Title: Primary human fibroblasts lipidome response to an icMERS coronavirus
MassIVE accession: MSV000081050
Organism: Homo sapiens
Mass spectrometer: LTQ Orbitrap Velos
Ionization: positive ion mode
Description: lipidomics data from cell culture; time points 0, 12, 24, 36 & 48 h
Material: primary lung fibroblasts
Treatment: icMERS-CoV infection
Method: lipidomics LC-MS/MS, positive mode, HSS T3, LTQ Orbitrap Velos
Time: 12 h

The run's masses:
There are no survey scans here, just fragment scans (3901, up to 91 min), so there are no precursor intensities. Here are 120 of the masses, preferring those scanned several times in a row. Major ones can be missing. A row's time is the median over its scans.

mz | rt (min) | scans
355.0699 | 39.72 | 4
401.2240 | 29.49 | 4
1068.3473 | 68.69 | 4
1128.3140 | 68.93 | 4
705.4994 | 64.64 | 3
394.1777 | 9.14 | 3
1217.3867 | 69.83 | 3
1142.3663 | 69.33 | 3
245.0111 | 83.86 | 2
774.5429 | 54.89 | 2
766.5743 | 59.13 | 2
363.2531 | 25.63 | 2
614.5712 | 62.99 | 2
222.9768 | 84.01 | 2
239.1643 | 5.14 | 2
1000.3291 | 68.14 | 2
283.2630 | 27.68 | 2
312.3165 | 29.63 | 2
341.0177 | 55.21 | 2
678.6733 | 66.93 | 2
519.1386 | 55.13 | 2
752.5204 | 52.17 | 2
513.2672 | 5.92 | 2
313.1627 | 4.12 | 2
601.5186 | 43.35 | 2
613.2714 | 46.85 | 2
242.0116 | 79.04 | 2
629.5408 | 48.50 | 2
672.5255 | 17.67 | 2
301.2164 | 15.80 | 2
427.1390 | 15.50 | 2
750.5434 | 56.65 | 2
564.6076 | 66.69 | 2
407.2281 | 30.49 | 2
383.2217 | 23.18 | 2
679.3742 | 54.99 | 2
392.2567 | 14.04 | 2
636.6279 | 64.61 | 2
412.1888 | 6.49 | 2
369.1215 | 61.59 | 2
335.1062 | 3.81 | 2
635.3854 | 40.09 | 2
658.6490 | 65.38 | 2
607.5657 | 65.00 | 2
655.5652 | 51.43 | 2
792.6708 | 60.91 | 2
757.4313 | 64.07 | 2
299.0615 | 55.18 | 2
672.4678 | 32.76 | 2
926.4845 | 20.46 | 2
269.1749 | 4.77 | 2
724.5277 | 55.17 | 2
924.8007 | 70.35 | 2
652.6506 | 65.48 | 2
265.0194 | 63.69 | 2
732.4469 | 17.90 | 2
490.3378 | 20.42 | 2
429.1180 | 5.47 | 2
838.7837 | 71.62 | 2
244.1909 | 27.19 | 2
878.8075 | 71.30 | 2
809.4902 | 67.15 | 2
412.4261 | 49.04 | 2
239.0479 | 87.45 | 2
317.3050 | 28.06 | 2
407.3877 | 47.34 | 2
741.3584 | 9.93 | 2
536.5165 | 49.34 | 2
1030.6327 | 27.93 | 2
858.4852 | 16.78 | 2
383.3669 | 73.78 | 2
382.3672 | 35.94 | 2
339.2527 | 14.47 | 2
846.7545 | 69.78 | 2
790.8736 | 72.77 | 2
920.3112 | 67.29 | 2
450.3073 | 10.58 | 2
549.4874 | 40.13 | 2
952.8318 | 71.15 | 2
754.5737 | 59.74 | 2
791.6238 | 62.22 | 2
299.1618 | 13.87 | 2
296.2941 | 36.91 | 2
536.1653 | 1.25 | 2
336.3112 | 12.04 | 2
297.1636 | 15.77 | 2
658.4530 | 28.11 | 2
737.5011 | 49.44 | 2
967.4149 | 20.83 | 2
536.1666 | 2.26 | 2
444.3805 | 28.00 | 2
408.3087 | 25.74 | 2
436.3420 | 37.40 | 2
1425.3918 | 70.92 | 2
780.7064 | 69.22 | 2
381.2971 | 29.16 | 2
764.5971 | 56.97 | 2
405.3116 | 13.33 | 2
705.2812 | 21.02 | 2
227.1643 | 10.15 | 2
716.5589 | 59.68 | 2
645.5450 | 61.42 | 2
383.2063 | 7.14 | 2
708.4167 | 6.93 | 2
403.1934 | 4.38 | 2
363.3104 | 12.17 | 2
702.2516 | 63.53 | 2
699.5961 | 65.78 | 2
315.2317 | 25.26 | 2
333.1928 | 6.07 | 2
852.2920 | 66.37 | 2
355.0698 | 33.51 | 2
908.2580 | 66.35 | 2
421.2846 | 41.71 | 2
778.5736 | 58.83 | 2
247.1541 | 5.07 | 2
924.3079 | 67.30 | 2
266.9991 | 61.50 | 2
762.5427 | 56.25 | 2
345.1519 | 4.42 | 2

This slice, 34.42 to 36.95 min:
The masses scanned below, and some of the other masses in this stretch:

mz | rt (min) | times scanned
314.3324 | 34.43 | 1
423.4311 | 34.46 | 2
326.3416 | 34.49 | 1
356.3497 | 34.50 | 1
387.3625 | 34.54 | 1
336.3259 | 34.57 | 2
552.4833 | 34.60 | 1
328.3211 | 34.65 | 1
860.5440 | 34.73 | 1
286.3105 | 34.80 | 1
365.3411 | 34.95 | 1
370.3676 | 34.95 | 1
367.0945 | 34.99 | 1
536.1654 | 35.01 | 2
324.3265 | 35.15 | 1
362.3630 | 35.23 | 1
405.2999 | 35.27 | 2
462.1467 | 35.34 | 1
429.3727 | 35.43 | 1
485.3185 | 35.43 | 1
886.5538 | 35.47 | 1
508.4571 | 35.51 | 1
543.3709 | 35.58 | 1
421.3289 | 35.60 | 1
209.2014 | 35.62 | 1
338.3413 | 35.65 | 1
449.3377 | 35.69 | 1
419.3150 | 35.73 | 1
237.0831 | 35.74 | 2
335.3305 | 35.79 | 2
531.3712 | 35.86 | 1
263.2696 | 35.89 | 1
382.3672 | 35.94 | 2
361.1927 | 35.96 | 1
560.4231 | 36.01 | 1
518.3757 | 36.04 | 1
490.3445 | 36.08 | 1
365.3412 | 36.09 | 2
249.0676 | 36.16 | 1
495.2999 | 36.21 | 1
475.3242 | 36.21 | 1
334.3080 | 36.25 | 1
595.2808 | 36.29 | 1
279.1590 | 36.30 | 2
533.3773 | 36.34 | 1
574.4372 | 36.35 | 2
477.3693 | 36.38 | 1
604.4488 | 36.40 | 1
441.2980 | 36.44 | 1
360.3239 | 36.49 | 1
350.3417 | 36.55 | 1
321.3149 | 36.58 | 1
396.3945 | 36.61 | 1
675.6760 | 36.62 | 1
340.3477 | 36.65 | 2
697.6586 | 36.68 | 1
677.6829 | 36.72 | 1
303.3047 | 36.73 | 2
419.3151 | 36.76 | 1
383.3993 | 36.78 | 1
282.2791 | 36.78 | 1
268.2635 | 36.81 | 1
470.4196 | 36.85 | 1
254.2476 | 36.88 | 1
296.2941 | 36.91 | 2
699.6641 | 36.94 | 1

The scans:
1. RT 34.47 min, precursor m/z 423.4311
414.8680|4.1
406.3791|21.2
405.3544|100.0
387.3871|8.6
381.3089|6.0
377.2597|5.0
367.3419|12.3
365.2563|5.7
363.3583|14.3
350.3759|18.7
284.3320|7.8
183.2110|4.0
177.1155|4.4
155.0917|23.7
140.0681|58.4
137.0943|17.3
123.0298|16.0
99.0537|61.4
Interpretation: Best ion formula, uncertain: C27H55N2O+. A better scan would help confirm this. Much of the strong signal is not assigned to this ion.

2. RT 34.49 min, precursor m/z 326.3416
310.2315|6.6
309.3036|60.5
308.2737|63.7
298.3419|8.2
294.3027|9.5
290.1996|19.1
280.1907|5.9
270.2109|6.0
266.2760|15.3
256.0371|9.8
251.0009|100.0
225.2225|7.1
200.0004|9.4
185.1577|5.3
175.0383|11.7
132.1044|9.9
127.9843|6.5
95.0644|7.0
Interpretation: Best ion formula, uncertain: C21H44NO+. A better scan would help confirm this. Much of the strong signal is not assigned to this ion.

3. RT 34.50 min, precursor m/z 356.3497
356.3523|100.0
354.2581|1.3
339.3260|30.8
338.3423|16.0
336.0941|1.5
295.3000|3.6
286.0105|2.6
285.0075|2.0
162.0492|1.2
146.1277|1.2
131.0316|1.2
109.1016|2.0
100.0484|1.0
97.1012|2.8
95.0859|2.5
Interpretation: Fragments with one fitting formula: 109.1016 C8H13+, 97.1012 C7H13+, 95.0859 C7H11+.

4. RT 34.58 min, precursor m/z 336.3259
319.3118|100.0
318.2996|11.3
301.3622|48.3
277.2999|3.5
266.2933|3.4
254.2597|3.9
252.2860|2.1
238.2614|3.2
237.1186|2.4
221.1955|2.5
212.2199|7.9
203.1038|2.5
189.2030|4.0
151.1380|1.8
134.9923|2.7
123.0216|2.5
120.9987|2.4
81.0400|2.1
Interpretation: Ion formula C22H42NO+; adduct and structure open. A better scan would help confirm this. Much of the strong signal is not assigned to this ion.

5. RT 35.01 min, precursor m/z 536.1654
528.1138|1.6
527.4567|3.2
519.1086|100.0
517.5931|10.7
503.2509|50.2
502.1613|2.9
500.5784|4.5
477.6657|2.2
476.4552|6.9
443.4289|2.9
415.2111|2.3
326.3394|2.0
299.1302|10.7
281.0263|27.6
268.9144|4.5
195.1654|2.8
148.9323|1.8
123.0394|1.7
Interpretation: Likely siloxane background ion. A better scan would help confirm this. Confidence 0.93.

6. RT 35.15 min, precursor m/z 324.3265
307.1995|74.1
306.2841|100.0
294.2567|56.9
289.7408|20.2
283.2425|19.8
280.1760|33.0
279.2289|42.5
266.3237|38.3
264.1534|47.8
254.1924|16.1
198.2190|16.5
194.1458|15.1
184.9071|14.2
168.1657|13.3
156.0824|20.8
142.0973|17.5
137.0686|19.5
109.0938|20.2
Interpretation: No annotation.

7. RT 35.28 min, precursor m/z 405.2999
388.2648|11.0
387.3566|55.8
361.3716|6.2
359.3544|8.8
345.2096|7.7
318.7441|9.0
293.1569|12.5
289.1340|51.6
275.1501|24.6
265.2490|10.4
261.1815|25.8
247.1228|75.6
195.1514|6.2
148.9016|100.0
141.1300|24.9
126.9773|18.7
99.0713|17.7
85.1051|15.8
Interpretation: Best ion formula, uncertain: C25H41O4+. A better scan would help confirm this. Much of the strong signal is not assigned to this ion.

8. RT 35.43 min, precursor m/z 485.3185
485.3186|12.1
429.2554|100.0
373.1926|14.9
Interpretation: Best ion formula, uncertain: C30H46O3P+. Confidence 0.60. Class: Benzene and substituted derivatives.
Peak formulas, by exact mass:
373.1926: C22H30O3P+
429.2554: C26H38O3P+ (C4H8 lost)
485.3186: C30H46O3P+ (precursor)

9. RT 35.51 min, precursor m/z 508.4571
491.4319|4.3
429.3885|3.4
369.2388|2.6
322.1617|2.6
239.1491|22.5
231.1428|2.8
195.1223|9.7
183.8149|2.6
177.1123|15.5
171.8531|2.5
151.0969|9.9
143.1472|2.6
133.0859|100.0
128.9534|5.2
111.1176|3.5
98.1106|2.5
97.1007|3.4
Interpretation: [M+NH4]+ of C28H58O6; a weak lead is 2-[2-[2-[2-(2-octadecoxyethoxy)ethoxy]ethoxy]ethoxy]ethanol, CCCCCCCCCCCCCCCCCCOCCOCCOCCOCCOCCO or something close to it. Confidence 0.52. Class: Organooxygen compounds.
Chance of each structure for C28H58O6 [M+NH4]+:
2-[2-[2-[2-(2-octadecoxyethoxy)ethoxy]ethoxy]ethoxy]ethanol, CCCCCCCCCCCCCCCCCCOCCOCCOCCOCCOCCO 0.37
CCCCCCCCCCCCCCCCCCC(O)COCCOCCOCCOCCO 0.03
not listed 0.60
Peak formulas, by exact mass:
151.0969: C6H15O4+
195.1223: C8H19O5+
239.1491: C10H23O6+
491.4319: C28H59O6+ (NH3 lost)

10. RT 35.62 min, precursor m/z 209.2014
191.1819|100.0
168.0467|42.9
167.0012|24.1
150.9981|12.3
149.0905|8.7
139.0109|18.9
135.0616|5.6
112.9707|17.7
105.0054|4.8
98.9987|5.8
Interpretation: Best ion formula, uncertain: C13H25N2+. A better scan would help confirm this. Much of the strong signal is not assigned to this ion.

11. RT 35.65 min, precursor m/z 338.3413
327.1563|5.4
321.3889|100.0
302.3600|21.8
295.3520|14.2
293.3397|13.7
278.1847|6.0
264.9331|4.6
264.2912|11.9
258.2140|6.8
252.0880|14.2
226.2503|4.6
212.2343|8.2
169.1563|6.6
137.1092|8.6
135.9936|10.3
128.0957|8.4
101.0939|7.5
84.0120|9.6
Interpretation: Ion formula C22H44NO+; adduct and structure open. A better scan would help confirm this. Much of the strong signal is not assigned to this ion.

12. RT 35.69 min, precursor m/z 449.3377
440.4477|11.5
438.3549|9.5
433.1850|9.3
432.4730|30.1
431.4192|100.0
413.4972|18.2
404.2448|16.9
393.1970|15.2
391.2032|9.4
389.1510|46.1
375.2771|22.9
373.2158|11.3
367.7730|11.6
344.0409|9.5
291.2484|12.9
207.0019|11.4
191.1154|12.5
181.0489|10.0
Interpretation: Best ion formula, uncertain: C26H45N2O4+. A better scan would help confirm this. Much of the strong signal is not assigned to this ion.

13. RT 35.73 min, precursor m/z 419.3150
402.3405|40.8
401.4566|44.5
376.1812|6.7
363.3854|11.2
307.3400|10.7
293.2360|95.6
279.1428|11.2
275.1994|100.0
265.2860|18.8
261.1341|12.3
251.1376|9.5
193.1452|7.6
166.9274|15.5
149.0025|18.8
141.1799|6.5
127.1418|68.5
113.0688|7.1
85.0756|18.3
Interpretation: Best ion formula, uncertain: C26H43O4+. Much of the strong signal is not assigned to this ion.

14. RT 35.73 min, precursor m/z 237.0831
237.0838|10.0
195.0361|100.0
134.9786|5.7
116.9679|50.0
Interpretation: Likely inorganic or metal-containing ion. Confidence 0.93.

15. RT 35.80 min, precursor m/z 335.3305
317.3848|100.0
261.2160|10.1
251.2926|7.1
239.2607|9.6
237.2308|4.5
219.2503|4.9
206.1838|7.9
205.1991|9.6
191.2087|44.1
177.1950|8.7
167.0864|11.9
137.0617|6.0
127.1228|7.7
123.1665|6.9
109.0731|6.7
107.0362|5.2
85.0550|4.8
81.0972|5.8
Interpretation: Ion formula C23H43O+; adduct and structure open. A better scan would help confirm this. Much of the strong signal is not assigned to this ion.

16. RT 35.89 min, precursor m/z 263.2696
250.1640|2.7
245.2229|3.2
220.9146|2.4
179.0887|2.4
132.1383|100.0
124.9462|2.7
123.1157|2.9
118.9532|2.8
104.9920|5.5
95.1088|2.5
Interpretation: Best ion formula, uncertain: C14H35N2O2+. Confidence 0.74.
Peak formulas, by exact mass:
132.1383: C7H18NO+

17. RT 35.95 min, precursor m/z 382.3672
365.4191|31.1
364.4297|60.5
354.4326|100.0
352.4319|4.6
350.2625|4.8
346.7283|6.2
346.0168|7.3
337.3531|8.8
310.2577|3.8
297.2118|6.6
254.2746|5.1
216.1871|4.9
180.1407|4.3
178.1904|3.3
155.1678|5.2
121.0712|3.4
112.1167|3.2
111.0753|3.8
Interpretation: Ion formula C24H48NO2+; adduct and structure open. A better scan would help confirm this. Much of the strong signal is not assigned to this ion.

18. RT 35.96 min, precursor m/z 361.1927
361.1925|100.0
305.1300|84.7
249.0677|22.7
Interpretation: Best ion formula, uncertain: C21H30O3P+. Confidence 0.63. Class: Benzene and substituted derivatives.
Chance of each structure for C21H29O3P [M+H]+:
CC(C)(C)c1ccc(OP(C)(=O)Oc2ccc(C(C)(C)C)cc2)cc1 0.12
CC(C)(C)c1ccccc1OP(C)(=O)Oc1ccccc1C(C)(C)C (in silico) 0.03
not listed 0.85
Peak formulas, by exact mass:
249.0677: C13H14O3P+
305.1300: C17H22O3P+ (C4H8 lost)
361.1925: C21H30O3P+ (precursor)

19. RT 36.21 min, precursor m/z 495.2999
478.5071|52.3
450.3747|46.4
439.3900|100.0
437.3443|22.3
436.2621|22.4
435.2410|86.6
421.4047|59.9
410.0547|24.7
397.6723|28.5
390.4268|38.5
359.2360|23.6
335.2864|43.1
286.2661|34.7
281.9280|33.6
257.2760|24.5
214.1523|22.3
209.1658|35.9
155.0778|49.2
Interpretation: Best ion formula, uncertain: C29H45NaO3P+. This ion alone may not settle the call.

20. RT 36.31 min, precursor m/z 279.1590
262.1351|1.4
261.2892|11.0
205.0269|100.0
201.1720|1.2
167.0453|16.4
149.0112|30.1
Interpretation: Ion formula C16H23O4+; adduct and structure open. A better scan would help confirm this. Much of the strong signal is not assigned to this ion.

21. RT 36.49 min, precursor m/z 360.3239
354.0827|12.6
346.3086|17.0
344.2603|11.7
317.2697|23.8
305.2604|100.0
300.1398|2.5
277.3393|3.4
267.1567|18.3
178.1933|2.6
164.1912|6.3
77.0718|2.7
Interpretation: Ion formula C22H43NNaO+; adduct and structure open. This ion alone may not settle the call. Much of the strong signal is not assigned to this ion.

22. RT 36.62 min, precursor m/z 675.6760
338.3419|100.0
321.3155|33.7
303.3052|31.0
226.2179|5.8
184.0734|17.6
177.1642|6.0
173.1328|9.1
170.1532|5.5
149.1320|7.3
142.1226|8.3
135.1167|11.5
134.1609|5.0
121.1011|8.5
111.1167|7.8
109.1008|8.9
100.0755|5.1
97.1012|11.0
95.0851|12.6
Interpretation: Ion formula C44H87N2O2+; adduct and structure open. Confidence 0.98.
Peak formulas, by exact mass:
95.0851: C7H11+
97.1012: C7H13+
100.0755: C5H10NO+
109.1008: C8H13+
111.1167: C8H15+
121.1011: C9H13+
135.1167: C10H15+
142.1226: C8H16NO+
149.1320: C11H17+
170.1532: C10H20NO+
173.1328: C13H17+
177.1642: C13H21+
303.3052: C22H39+
321.3155: C22H41O+
338.3419: C22H44NO+

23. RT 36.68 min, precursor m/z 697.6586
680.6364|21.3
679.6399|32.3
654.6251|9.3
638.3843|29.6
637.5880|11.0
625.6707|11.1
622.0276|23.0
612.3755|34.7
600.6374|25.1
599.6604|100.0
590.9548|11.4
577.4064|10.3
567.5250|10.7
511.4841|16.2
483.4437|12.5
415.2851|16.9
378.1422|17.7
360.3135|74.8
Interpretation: Ion formula C44H86N2NaO2+; adduct and structure open. This ion alone may not settle the call.

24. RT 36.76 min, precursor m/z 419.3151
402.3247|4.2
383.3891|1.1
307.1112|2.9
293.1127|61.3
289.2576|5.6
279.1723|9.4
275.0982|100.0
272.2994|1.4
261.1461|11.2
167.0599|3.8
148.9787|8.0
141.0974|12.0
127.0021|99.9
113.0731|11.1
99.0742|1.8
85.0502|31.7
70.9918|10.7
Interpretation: Ion formula C26H43O4+; adduct and structure open. A better scan would help confirm this. Much of the strong signal is not assigned to this ion.

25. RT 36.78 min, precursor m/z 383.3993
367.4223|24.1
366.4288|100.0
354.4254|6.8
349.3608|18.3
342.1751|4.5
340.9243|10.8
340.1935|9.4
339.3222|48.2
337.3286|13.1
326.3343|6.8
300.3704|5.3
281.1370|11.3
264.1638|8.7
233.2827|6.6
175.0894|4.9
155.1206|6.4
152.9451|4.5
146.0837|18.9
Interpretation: Ion formula C24H51N2O+; adduct and structure open. A better scan would help confirm this. Much of the strong signal is not assigned to this ion.

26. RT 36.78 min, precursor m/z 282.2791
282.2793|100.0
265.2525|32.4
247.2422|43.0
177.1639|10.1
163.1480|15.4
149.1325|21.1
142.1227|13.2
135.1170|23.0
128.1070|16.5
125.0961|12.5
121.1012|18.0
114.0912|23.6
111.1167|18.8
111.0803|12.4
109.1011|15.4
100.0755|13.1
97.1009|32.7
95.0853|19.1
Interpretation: A weak lead: FA 18:1 amide, C18H35NO, [M+H]+. Confidence 0.53.
Peak formulas, by exact mass:
95.0853: C7H11+
97.1009: C7H13+
100.0755: C5H10NO+
109.1011: C8H13+
111.0803: C7H11O+
111.1167: C8H15+
114.0912: C6H12NO+
121.1012: C9H13+
125.0961: C8H13O+
128.1070: C7H14NO+
135.1170: C10H15+
142.1227: C8H16NO+
149.1325: C11H17+
247.2422: C18H31+ (H2O + NH3 lost)
265.2525: C18H33O+ (NH3 lost)
282.2793: C18H36NO+ (precursor)

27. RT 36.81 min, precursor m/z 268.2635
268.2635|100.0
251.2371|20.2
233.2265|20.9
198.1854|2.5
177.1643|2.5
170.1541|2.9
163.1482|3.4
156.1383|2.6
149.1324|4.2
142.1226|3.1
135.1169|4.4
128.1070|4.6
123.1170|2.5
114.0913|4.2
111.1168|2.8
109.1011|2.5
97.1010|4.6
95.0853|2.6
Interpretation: Ion formula C17H34NO+; adduct and structure open. Confidence 0.98. Class: Fatty Acyls.
Peak formulas, by exact mass:
95.0853: C7H11+
97.1010: C7H13+
109.1011: C8H13+
111.1168: C8H15+
114.0913: C6H12NO+
123.1170: C9H15+
128.1070: C7H14NO+
135.1169: C10H15+
142.1226: C8H16NO+
156.1383: C9H18NO+
170.1541: C10H20NO+ (C7H14 lost)
198.1854: C12H24NO+ (C5H10 lost)
233.2265: C17H29+ (H2O + NH3 lost)
251.2371: C17H31O+ (NH3 lost)
268.2635: C17H34NO+ (precursor)

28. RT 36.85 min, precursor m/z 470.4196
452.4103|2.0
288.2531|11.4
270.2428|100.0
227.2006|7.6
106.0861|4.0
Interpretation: Ion formula C28H56NO4+; adduct and structure open. Confidence 1.00. Class: Fatty Acyls.
Peak formulas, by exact mass:
106.0861: C4H12NO2+
227.2006: C14H27O2+
270.2428: C16H32NO2+
288.2531: C16H34NO3+

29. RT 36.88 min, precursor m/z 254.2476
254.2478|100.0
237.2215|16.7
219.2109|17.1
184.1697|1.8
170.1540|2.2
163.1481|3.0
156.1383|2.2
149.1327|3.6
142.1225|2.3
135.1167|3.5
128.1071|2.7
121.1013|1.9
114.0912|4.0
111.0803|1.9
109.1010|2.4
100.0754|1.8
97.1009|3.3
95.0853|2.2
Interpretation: Ion C16H32NO+, likely [M+H]+ of C16H31NO; structure open. Confidence 0.91. Class: Fatty Acyls.
Peak formulas, by exact mass:
95.0853: C7H11+
97.1009: C7H13+
100.0754: C5H10NO+
109.1010: C8H13+
111.0803: C7H11O+
114.0912: C6H12NO+
121.1013: C9H13+
128.1071: C7H14NO+
135.1167: C10H15+
142.1225: C8H16NO+
156.1383: C9H18NO+ (C7H14 lost)
170.1540: C10H20NO+ (C6H12 lost)
184.1697: C11H22NO+ (C5H10 lost)
219.2109: C16H27+ (H2O + NH3 lost)
237.2215: C16H29O+ (NH3 lost)
254.2478: C16H32NO+ (precursor)

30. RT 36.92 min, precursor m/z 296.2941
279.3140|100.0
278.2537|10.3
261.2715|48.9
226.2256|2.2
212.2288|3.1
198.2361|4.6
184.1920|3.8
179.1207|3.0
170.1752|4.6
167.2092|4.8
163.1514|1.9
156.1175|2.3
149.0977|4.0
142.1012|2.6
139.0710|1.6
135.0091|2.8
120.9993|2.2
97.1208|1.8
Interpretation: Ion formula C19H38NO+; adduct and structure open. A better scan would help confirm this. Much of the strong signal is not assigned to this ion.

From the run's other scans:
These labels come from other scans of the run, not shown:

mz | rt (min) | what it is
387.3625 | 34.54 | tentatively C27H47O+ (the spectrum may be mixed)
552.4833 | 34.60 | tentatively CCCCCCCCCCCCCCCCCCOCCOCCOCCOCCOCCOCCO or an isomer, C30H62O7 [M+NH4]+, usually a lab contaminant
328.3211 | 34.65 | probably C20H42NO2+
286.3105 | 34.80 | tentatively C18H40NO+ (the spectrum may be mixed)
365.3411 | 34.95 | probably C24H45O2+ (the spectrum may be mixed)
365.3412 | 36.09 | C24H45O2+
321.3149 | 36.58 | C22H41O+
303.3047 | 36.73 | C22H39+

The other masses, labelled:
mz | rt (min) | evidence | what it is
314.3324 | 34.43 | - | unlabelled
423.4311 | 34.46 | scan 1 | tentatively C27H55N2O+ (the spectrum may be mixed)
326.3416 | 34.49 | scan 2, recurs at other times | tentatively C21H44NO+ (the spectrum may be mixed) (perhaps background, or a peak's tail)
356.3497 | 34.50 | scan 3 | unlabelled
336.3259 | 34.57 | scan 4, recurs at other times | probably C22H42NO+ (the spectrum may be mixed) (perhaps background, or a peak's tail)
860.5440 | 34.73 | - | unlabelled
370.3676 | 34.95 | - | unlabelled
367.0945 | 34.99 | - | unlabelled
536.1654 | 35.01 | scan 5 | probably a siloxane background ion
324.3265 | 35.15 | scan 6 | unlabelled
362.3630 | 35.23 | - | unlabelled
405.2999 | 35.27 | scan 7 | tentatively C25H41O4+ (the spectrum may be mixed)
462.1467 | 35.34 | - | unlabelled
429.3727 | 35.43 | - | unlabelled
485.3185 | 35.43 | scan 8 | tentatively C30H46O3P+
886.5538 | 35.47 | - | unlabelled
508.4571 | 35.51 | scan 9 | tentatively 2-[2-[2-[2-(2-octadecoxyethoxy)ethoxy]ethoxy]ethoxy]ethanol or an isomer, C28H58O6 [M+NH4]+, usually a lab contaminant
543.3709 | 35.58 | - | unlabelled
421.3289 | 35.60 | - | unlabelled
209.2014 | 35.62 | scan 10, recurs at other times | tentatively C13H25N2+ (the spectrum may be mixed) (perhaps background, or a peak's tail)
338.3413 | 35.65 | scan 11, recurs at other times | probably C22H44NO+ (the spectrum may be mixed) (perhaps background, or a peak's tail)
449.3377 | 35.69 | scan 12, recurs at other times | tentatively C26H45N2O4+ (the spectrum may be mixed) (perhaps background, or a peak's tail)
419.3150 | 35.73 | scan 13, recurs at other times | tentatively C26H43O4+ (the spectrum may be mixed) (perhaps background, or a peak's tail)
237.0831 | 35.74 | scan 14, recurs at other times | probably an inorganic or metal-containing ion (perhaps background, or a peak's tail)
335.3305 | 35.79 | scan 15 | probably C23H43O+ (the spectrum may be mixed)
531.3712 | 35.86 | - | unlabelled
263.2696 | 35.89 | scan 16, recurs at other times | tentatively C14H35N2O2+ (perhaps background, or a peak's tail)
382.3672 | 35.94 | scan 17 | probably C24H48NO2+ (the spectrum may be mixed)
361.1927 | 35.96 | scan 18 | tentatively C21H30O3P+
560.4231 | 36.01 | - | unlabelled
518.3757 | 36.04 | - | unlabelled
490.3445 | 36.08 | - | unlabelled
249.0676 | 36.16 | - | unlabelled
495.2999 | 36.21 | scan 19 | tentatively C29H45NaO3P+
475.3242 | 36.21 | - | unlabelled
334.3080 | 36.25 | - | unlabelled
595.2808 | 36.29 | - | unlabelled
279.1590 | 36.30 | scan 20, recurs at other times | probably C16H23O4+ (the spectrum may be mixed) (perhaps background, or a peak's tail)
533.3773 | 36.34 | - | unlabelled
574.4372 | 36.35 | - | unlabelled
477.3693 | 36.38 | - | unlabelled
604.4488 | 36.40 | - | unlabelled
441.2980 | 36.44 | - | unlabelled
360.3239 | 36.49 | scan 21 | probably C22H43NNaO+ (the spectrum may be mixed)
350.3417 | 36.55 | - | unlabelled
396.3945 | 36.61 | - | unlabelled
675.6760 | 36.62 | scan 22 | C44H87N2O2+
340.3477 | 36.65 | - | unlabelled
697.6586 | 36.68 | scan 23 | probably C44H86N2NaO2+
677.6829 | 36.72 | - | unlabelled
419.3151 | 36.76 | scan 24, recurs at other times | probably C26H43O4+ (the spectrum may be mixed) (perhaps background, or a peak's tail)
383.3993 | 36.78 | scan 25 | probably C24H51N2O+ (the spectrum may be mixed)
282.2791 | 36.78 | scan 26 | tentatively FA 18:1 amide, C18H35NO [M+H]+, usually a lab contaminant
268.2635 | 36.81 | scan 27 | C17H34NO+
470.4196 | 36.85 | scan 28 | C28H56NO4+
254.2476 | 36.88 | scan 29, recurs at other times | probably C16H31NO [M+H]+ (perhaps background, or a peak's tail)
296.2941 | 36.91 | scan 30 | probably C19H38NO+ (the spectrum may be mixed)
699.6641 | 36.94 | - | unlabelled